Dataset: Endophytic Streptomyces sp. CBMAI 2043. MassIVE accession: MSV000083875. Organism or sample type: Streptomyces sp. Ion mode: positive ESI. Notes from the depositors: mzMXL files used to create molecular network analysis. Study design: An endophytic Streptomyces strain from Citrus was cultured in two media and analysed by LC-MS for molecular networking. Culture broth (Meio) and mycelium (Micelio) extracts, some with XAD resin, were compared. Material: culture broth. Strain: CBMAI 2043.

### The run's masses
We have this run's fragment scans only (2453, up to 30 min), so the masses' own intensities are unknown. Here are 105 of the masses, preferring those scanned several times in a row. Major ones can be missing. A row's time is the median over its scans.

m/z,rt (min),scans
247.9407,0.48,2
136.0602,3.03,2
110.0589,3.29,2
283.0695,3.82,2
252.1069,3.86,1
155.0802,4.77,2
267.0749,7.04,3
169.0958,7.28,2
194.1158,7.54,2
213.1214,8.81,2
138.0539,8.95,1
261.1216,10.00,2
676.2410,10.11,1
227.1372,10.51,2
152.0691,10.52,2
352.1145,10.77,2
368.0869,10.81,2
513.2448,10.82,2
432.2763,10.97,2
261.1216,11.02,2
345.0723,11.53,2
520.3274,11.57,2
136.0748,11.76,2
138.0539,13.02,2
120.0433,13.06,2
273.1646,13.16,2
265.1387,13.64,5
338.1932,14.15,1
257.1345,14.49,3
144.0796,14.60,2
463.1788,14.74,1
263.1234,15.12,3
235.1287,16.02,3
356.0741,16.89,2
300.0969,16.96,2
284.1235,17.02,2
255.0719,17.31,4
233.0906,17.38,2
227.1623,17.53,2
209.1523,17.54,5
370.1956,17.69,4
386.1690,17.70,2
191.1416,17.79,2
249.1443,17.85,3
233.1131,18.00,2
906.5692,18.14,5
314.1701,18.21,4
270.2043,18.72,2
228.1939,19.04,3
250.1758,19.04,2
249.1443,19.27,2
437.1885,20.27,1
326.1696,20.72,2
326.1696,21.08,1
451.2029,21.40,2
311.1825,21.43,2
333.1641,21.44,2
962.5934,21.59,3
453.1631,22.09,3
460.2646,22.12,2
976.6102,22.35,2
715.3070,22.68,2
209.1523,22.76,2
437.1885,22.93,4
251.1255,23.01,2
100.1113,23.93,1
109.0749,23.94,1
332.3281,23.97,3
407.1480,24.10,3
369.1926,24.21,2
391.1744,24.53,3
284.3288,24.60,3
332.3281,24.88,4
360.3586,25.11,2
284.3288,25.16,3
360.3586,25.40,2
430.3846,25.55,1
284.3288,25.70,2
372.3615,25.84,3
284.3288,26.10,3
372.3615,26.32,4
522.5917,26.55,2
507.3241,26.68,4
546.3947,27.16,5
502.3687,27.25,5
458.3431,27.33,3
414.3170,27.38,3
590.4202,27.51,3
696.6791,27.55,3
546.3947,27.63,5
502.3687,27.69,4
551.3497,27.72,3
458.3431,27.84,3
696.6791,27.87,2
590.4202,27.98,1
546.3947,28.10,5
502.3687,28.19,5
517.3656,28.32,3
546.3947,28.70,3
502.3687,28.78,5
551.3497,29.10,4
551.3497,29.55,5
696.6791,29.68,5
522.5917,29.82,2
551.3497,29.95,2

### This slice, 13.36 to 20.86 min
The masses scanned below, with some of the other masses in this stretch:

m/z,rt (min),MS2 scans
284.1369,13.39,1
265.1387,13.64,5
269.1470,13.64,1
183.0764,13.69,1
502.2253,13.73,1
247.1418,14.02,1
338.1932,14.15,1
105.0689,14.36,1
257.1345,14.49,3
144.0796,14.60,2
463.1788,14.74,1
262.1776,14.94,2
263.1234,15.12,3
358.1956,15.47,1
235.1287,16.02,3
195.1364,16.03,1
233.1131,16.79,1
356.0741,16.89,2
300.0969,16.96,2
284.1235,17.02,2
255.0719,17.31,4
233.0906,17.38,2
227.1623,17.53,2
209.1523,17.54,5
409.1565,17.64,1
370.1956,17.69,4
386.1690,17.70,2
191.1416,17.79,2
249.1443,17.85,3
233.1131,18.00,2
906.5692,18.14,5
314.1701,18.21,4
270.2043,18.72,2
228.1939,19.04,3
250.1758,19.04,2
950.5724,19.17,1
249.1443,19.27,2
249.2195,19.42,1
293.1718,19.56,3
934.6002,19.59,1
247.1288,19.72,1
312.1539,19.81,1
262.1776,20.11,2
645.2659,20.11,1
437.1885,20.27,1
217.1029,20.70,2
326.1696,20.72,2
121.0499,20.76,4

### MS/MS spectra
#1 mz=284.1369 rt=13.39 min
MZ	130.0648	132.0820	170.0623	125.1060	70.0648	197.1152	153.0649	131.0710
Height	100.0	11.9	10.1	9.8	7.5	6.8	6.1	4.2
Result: [M+H]+ of C16H17N3O2: cyclo(L-Trp-L-Pro), O=C1NC(Cc2c[nH]c3ccccc23)C(=O)N2CCCC12, or an isomer much like it. Estimated probability 0.92. Class: Carboxylic acids and derivatives. A better scan would help confirm this.
Assigned peaks:
70.0648: C4H8N+
130.0648: C9H8N+

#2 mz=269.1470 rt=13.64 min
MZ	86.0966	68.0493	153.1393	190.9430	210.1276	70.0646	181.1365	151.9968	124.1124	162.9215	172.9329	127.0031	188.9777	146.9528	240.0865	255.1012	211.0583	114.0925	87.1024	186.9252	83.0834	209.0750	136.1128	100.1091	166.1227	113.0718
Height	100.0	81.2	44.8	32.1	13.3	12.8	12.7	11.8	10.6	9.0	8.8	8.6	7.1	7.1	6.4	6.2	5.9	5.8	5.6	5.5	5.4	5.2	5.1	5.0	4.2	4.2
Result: C13H21N2O4+; most likely C13H20N2O4 as [M+H]+. No structure assigned. Estimated probability 0.82. Class: Carboxylic acids and derivatives.
Assigned peaks:
68.0493: C4H6N+
70.0646: C4H8N+
86.0966: C5H12N+
113.0718: C5H9N2O+
124.1124: C8H14N+
127.0031: C5H3O4+
136.1128: C9H14N+
153.1393: C9H17N2+
166.1227: C10H16NO+

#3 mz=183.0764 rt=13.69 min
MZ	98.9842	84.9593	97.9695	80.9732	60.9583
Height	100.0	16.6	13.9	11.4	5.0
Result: Tentatively Triethyl phosphate, CCOP(=O)(OCC)OCC or a related isomer (C6H15O4P, [M+H]+). Estimated probability 0.65. Class: Organic phosphoric acids and derivatives.
Chance of each structure for C6H15O4P [M+H]+:
Triethyl phosphate, CCOP(=O)(OCC)OCC, p=0.39
something else, p=0.61
Assigned peaks:
80.9732: H2O3P+
98.9842: H4O4P+

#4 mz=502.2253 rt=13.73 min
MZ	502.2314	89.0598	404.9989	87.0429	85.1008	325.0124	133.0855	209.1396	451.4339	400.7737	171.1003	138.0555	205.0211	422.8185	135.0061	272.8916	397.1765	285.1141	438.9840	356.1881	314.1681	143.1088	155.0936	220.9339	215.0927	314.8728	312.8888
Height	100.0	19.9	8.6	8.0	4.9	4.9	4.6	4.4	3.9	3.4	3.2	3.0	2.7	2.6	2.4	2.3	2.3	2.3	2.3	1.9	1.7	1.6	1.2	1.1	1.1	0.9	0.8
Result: By mass alone: 138.0555 C7H8NO2+, 89.0598 C4H9O2+, 85.1008 C6H13+. Commonly read as 89.0598 (polyethylene glycol unit), though other structures fit.

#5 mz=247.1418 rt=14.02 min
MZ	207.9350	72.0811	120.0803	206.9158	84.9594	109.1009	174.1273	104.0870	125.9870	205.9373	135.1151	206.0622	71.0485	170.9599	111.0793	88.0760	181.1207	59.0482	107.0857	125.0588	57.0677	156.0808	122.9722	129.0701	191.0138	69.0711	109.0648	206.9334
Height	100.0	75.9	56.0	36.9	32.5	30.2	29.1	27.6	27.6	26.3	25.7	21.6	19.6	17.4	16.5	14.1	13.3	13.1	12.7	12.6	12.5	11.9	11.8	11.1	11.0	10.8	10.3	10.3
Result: Precursor loses C3H9NO2 to 156.0808. By mass alone: 174.1273 C12H16N+, 120.0803 C8H10N+, 109.1009 C8H13+, 107.0857 C8H11+, 88.0760 C4H10NO+, 72.0811 C4H10N+. Commonly read as 120.0803 (phenylalanine immonium), though other structures fit.

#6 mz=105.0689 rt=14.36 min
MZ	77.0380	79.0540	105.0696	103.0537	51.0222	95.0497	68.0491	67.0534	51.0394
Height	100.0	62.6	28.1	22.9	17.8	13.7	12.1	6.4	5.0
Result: Ion formula C8H9+; adduct and structure open. Estimated probability 1.00.
Assigned peaks:
51.0222: C4H3+
67.0534: C5H7+
77.0380: C6H5+
79.0540: C6H7+
105.0696: precursor

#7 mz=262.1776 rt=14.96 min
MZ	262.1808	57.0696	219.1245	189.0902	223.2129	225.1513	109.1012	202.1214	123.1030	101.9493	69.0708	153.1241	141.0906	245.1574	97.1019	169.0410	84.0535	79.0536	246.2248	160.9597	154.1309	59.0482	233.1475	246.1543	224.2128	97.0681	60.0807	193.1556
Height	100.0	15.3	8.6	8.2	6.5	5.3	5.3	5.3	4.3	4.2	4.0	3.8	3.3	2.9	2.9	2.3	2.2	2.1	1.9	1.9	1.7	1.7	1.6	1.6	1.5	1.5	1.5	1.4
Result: Ion formula C16H24NO2+; adduct and structure open. Estimated probability 0.95.
Assigned peaks:
57.0696: C4H9+
59.0482: C3H7O+
60.0807: C3H10N+
69.0708: C5H9+
79.0536: C6H7+
97.1019: C7H13+
109.1012: C8H13+
141.0906: C8H13O2+
189.0902: C12H13O2+
219.1245: C13H17NO2+•
225.1513: C16H19N+•
262.1808: precursor

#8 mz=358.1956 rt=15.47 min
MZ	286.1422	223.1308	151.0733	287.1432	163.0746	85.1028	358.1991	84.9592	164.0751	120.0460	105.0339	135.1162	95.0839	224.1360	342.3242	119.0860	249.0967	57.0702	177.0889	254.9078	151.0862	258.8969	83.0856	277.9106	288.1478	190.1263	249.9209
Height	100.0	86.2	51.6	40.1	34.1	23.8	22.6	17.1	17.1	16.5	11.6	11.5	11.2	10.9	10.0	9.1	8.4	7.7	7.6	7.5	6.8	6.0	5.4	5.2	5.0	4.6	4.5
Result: Best ion formula, uncertain: C16H28N3O6+. The call may need more than this one scan. Estimated probability 0.66.
Assigned peaks:
57.0702: C4H9+
83.0856: C6H11+
105.0339: C7H5O+
119.0860: C9H11+
135.1162: C10H15+
151.0733: C7H9N3O+•
151.0862: C8H11N2O+
223.1308: C11H17N3O2+•
286.1422: C14H22O6+•
358.1991: precursor

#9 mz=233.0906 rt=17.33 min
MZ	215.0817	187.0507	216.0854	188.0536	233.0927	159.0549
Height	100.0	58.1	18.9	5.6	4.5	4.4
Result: Putatively nalidixic acid (C12H12N2O3, [M+H]+): CCn1cc(C(=O)O)c(=O)c2ccc(C)nc21. Class: Organoheterocyclic compounds / Diazanaphthalenes.
Assigned peaks:
159.0549: C9H7N2O+
187.0507: C10H7N2O2+
215.0817: C12H11N2O2+
233.0927: precursor

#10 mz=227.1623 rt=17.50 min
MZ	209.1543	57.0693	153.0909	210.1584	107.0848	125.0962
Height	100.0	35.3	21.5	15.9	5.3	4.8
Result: Ion formula C13H23O3+; adduct and structure open. Estimated probability 1.00.
Assigned peaks:
57.0693: C4H9+
107.0848: C8H11+
125.0962: C8H13O+
153.0909: C9H13O2+
209.1543: C13H21O2+

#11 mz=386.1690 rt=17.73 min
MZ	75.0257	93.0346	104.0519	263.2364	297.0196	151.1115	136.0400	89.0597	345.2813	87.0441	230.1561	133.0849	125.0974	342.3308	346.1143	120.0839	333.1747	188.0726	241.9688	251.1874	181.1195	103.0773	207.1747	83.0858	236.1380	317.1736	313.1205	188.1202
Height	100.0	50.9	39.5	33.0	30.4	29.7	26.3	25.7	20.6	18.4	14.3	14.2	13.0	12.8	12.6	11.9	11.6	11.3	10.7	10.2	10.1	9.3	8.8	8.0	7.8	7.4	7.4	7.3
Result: By mass alone: 89.0597 C4H9O2+, 87.0441 C4H7O2+, 83.0858 C6H11+. Commonly read as 89.0597 (polyethylene glycol unit), though other structures fit.

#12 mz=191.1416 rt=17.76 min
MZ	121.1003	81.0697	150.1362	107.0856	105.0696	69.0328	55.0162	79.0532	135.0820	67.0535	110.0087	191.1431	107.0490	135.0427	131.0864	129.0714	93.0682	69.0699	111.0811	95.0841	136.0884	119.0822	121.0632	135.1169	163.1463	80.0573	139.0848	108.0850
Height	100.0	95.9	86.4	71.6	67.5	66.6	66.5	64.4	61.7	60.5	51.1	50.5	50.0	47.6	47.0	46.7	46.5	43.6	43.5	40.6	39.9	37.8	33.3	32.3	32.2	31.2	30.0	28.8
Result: Ion formula C13H19O+; adduct and structure open.

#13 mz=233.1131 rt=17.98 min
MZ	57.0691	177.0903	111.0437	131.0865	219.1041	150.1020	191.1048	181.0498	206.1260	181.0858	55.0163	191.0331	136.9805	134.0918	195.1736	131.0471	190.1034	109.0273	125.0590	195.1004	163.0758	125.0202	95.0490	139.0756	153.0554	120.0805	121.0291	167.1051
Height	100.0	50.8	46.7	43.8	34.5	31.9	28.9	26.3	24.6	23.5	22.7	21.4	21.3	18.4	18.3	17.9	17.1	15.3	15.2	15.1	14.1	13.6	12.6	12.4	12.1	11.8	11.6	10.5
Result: Precursor loses C2H2O to 191.1048. By mass alone: 150.1020 C8H12N3+, 131.0865 C10H11+, 57.0691 C4H9+.

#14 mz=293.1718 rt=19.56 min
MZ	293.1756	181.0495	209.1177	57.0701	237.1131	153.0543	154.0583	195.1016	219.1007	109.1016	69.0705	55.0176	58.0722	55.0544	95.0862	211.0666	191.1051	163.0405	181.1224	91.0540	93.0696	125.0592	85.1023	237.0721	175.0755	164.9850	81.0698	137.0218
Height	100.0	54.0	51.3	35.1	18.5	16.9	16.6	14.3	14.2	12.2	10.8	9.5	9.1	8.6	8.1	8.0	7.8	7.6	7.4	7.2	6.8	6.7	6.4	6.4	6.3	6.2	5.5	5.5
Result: Ion formula C17H25O4+; adduct and structure open. Estimated probability 0.97.
Assigned peaks:
55.0176: C3H3O+
55.0544: C4H7+
57.0701: C4H9+
69.0705: C5H9+
81.0698: C6H9+
91.0540: C7H7+
93.0696: C7H9+
95.0862: C7H11+
109.1016: C8H13+
125.0592: C7H9O2+
153.0543: C8H9O3+
175.0755: C11H11O2+
181.0495: C9H9O4+
181.1224: C11H17O2+
195.1016: C11H15O3+
209.1177: C12H17O3+
219.1007: C13H15O3+
237.1131: C13H17O4+
293.1756: precursor

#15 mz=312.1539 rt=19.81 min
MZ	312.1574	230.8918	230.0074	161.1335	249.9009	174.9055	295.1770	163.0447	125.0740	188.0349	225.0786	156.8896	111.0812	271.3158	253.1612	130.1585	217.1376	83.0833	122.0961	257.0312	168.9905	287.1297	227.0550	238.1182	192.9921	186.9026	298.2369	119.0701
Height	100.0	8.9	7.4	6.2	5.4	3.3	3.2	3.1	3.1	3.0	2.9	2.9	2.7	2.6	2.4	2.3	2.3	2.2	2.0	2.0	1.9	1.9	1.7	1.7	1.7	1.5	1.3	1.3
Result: By mass alone: 130.1585 C8H20N+, 122.0961 C8H12N+, 119.0701 C5H11O3+, 111.0812 C7H11O+.

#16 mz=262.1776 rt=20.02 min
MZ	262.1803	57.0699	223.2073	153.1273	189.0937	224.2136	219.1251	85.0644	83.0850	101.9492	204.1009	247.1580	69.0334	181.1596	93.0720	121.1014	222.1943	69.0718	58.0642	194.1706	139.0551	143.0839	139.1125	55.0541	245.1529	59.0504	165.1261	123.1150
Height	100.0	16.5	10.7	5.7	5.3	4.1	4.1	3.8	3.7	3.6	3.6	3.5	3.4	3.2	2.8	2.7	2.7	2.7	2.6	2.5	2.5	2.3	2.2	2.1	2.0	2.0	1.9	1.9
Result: Ion formula C16H24NO2+; adduct and structure open. Estimated probability 0.96.
Assigned peaks:
55.0541: C4H7+
57.0699: C4H9+
58.0642: C3H8N+
69.0334: C4H5O+
83.0850: C6H11+
85.0644: C5H9O+
121.1014: C9H13+
139.0551: C11H7+
139.1125: C9H15O+
153.1273: C10H17O+
181.1596: C12H21O+
219.1251: C13H17NO2+•
245.1529: C16H21O2+
247.1580: C15H21NO2+•
262.1803: precursor

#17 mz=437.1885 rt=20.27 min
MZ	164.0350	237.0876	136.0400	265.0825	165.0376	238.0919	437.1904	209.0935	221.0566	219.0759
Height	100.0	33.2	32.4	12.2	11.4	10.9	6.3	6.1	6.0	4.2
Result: C21H29N2O8+; most likely C21H28N2O8 as [M+H]+. No structure assigned. Estimated probability 0.97. Class: Benzene and substituted derivatives.
Chance of each structure for C21H28N2O8 [M+H]+:
Deisovalerylblastmycin, CCCCC1C(=O)OC(C)C(NC(=O)c2cccc(NC=O)c2O)C(=O)OC(C)C1O, p=0.49
something else, p=0.51
Assigned peaks:
136.0400: C7H6NO2+
164.0350: C8H6NO3+
219.0759: C11H11N2O3+
221.0566: C10H9N2O4+
237.0876: C11H13N2O4+
265.0825: C12H13N2O5+
437.1904: precursor

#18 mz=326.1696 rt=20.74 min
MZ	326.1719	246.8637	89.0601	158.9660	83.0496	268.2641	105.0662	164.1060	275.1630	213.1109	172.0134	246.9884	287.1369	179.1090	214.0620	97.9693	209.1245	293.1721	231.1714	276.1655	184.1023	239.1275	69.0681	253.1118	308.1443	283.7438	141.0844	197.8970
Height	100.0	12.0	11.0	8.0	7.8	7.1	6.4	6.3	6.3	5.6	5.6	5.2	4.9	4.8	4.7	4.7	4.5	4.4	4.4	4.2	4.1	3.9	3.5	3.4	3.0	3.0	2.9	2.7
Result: By mass alone: 105.0662 C3H9N2O2+, 89.0601 C4H9O2+, 83.0496 C5H7O+. Commonly read as 89.0601 (polyethylene glycol unit), though other structures fit.

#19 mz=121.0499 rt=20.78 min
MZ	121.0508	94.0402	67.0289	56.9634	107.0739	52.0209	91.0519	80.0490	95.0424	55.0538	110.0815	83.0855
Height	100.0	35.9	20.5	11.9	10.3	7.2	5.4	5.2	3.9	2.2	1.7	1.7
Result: Likely Purine, c1ncc2nc[nH]c2n1 (C5H4N4, [M+H]+). A better scan would help confirm this. Estimated probability 0.80.
Chance of each structure for C5H4N4 [M+H]+:
Purine, c1ncc2nc[nH]c2n1, p=0.80
something else, p=0.20
Assigned peaks:
67.0289: C3H3N2+
94.0402: C4H4N3+
121.0508: precursor

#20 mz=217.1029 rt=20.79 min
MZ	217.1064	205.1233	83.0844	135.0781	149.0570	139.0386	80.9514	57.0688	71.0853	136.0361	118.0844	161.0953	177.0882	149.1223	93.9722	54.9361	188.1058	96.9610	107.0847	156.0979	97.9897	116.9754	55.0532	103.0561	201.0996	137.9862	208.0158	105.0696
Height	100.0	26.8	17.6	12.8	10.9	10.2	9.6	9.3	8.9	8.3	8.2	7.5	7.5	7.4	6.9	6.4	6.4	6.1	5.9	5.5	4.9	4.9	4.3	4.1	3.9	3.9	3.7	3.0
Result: Precursor loses C6H10O5 to 55.0532. By mass alone: 105.0696 C8H9+, 71.0853 C5H11+.

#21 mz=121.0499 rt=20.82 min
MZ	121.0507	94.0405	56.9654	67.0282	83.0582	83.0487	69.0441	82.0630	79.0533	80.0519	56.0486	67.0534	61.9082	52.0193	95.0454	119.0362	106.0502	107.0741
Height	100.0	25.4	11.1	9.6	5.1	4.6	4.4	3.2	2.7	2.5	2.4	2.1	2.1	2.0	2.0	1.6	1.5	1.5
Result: Likely Purine, c1ncc2nc[nH]c2n1 (C5H4N4, [M+H]+). A better scan would help confirm this. Estimated probability 0.80.
Chance of each structure for C5H4N4 [M+H]+:
Purine, c1ncc2nc[nH]c2n1, p=0.80
something else, p=0.20
Assigned peaks:
67.0282: C3H3N2+
94.0405: C4H4N3+
121.0507: precursor

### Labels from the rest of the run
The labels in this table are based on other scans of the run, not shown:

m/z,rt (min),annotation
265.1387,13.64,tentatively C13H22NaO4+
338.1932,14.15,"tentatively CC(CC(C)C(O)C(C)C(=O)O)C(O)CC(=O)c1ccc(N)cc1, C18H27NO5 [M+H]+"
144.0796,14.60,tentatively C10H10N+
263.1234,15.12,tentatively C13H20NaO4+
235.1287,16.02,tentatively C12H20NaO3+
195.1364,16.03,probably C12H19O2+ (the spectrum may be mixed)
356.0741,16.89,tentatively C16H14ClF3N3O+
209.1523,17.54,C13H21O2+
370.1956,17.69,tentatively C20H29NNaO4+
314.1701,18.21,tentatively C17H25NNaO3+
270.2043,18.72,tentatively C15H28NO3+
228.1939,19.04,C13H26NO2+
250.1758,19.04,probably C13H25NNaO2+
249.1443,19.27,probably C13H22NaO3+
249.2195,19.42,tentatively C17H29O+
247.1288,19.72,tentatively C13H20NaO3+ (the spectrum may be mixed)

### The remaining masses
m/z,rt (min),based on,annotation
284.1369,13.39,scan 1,"likely cyclo(L-Trp-L-Pro) or an isomer, C16H17N3O2 [M+H]+"
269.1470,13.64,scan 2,probably C13H20N2O4 [M+H]+
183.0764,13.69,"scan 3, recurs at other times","tentatively Triethyl phosphate or an isomer, C6H15O4P [M+H]+, usually a lab contaminant (perhaps background, or a peak's tail)"
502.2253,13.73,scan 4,unknown
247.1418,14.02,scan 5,unknown
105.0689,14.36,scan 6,C8H9+
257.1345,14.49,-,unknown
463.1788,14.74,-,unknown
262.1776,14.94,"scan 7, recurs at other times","C16H24NO2+ (perhaps background, or a peak's tail)"
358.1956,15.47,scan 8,tentatively C16H28N3O6+
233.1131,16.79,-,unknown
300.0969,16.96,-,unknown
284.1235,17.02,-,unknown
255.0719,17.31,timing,probably [M+Na]+ of the molecule that gives 233.0906 (putatively nalidixic acid)
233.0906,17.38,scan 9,"putatively nalidixic acid, C12H12N2O3 [M+H]+"
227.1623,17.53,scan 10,C13H23O3+
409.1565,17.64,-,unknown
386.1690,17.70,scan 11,unknown
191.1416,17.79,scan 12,probably C13H19O+
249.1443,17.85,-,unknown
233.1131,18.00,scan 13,unknown
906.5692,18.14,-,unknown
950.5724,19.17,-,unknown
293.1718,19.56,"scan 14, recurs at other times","C17H25O4+ (perhaps background, or a peak's tail)"
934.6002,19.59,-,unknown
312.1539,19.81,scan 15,unknown
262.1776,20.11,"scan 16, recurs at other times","C16H24NO2+ (perhaps background, or a peak's tail)"
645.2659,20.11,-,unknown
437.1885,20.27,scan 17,probably C21H28N2O8 [M+H]+
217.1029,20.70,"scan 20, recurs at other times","unknown (perhaps background, or a peak's tail)"
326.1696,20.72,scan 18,unknown
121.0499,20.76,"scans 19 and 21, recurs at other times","likely Purine, C5H4N4 [M+H]+ (perhaps background, or a peak's tail)"

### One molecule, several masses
- At 17.38 min, 2 masses probably come from one molecule, putatively nalidixic acid (C12H12N2O3): 233.0906 [M+H]+ and 255.0719 [M+Na]+.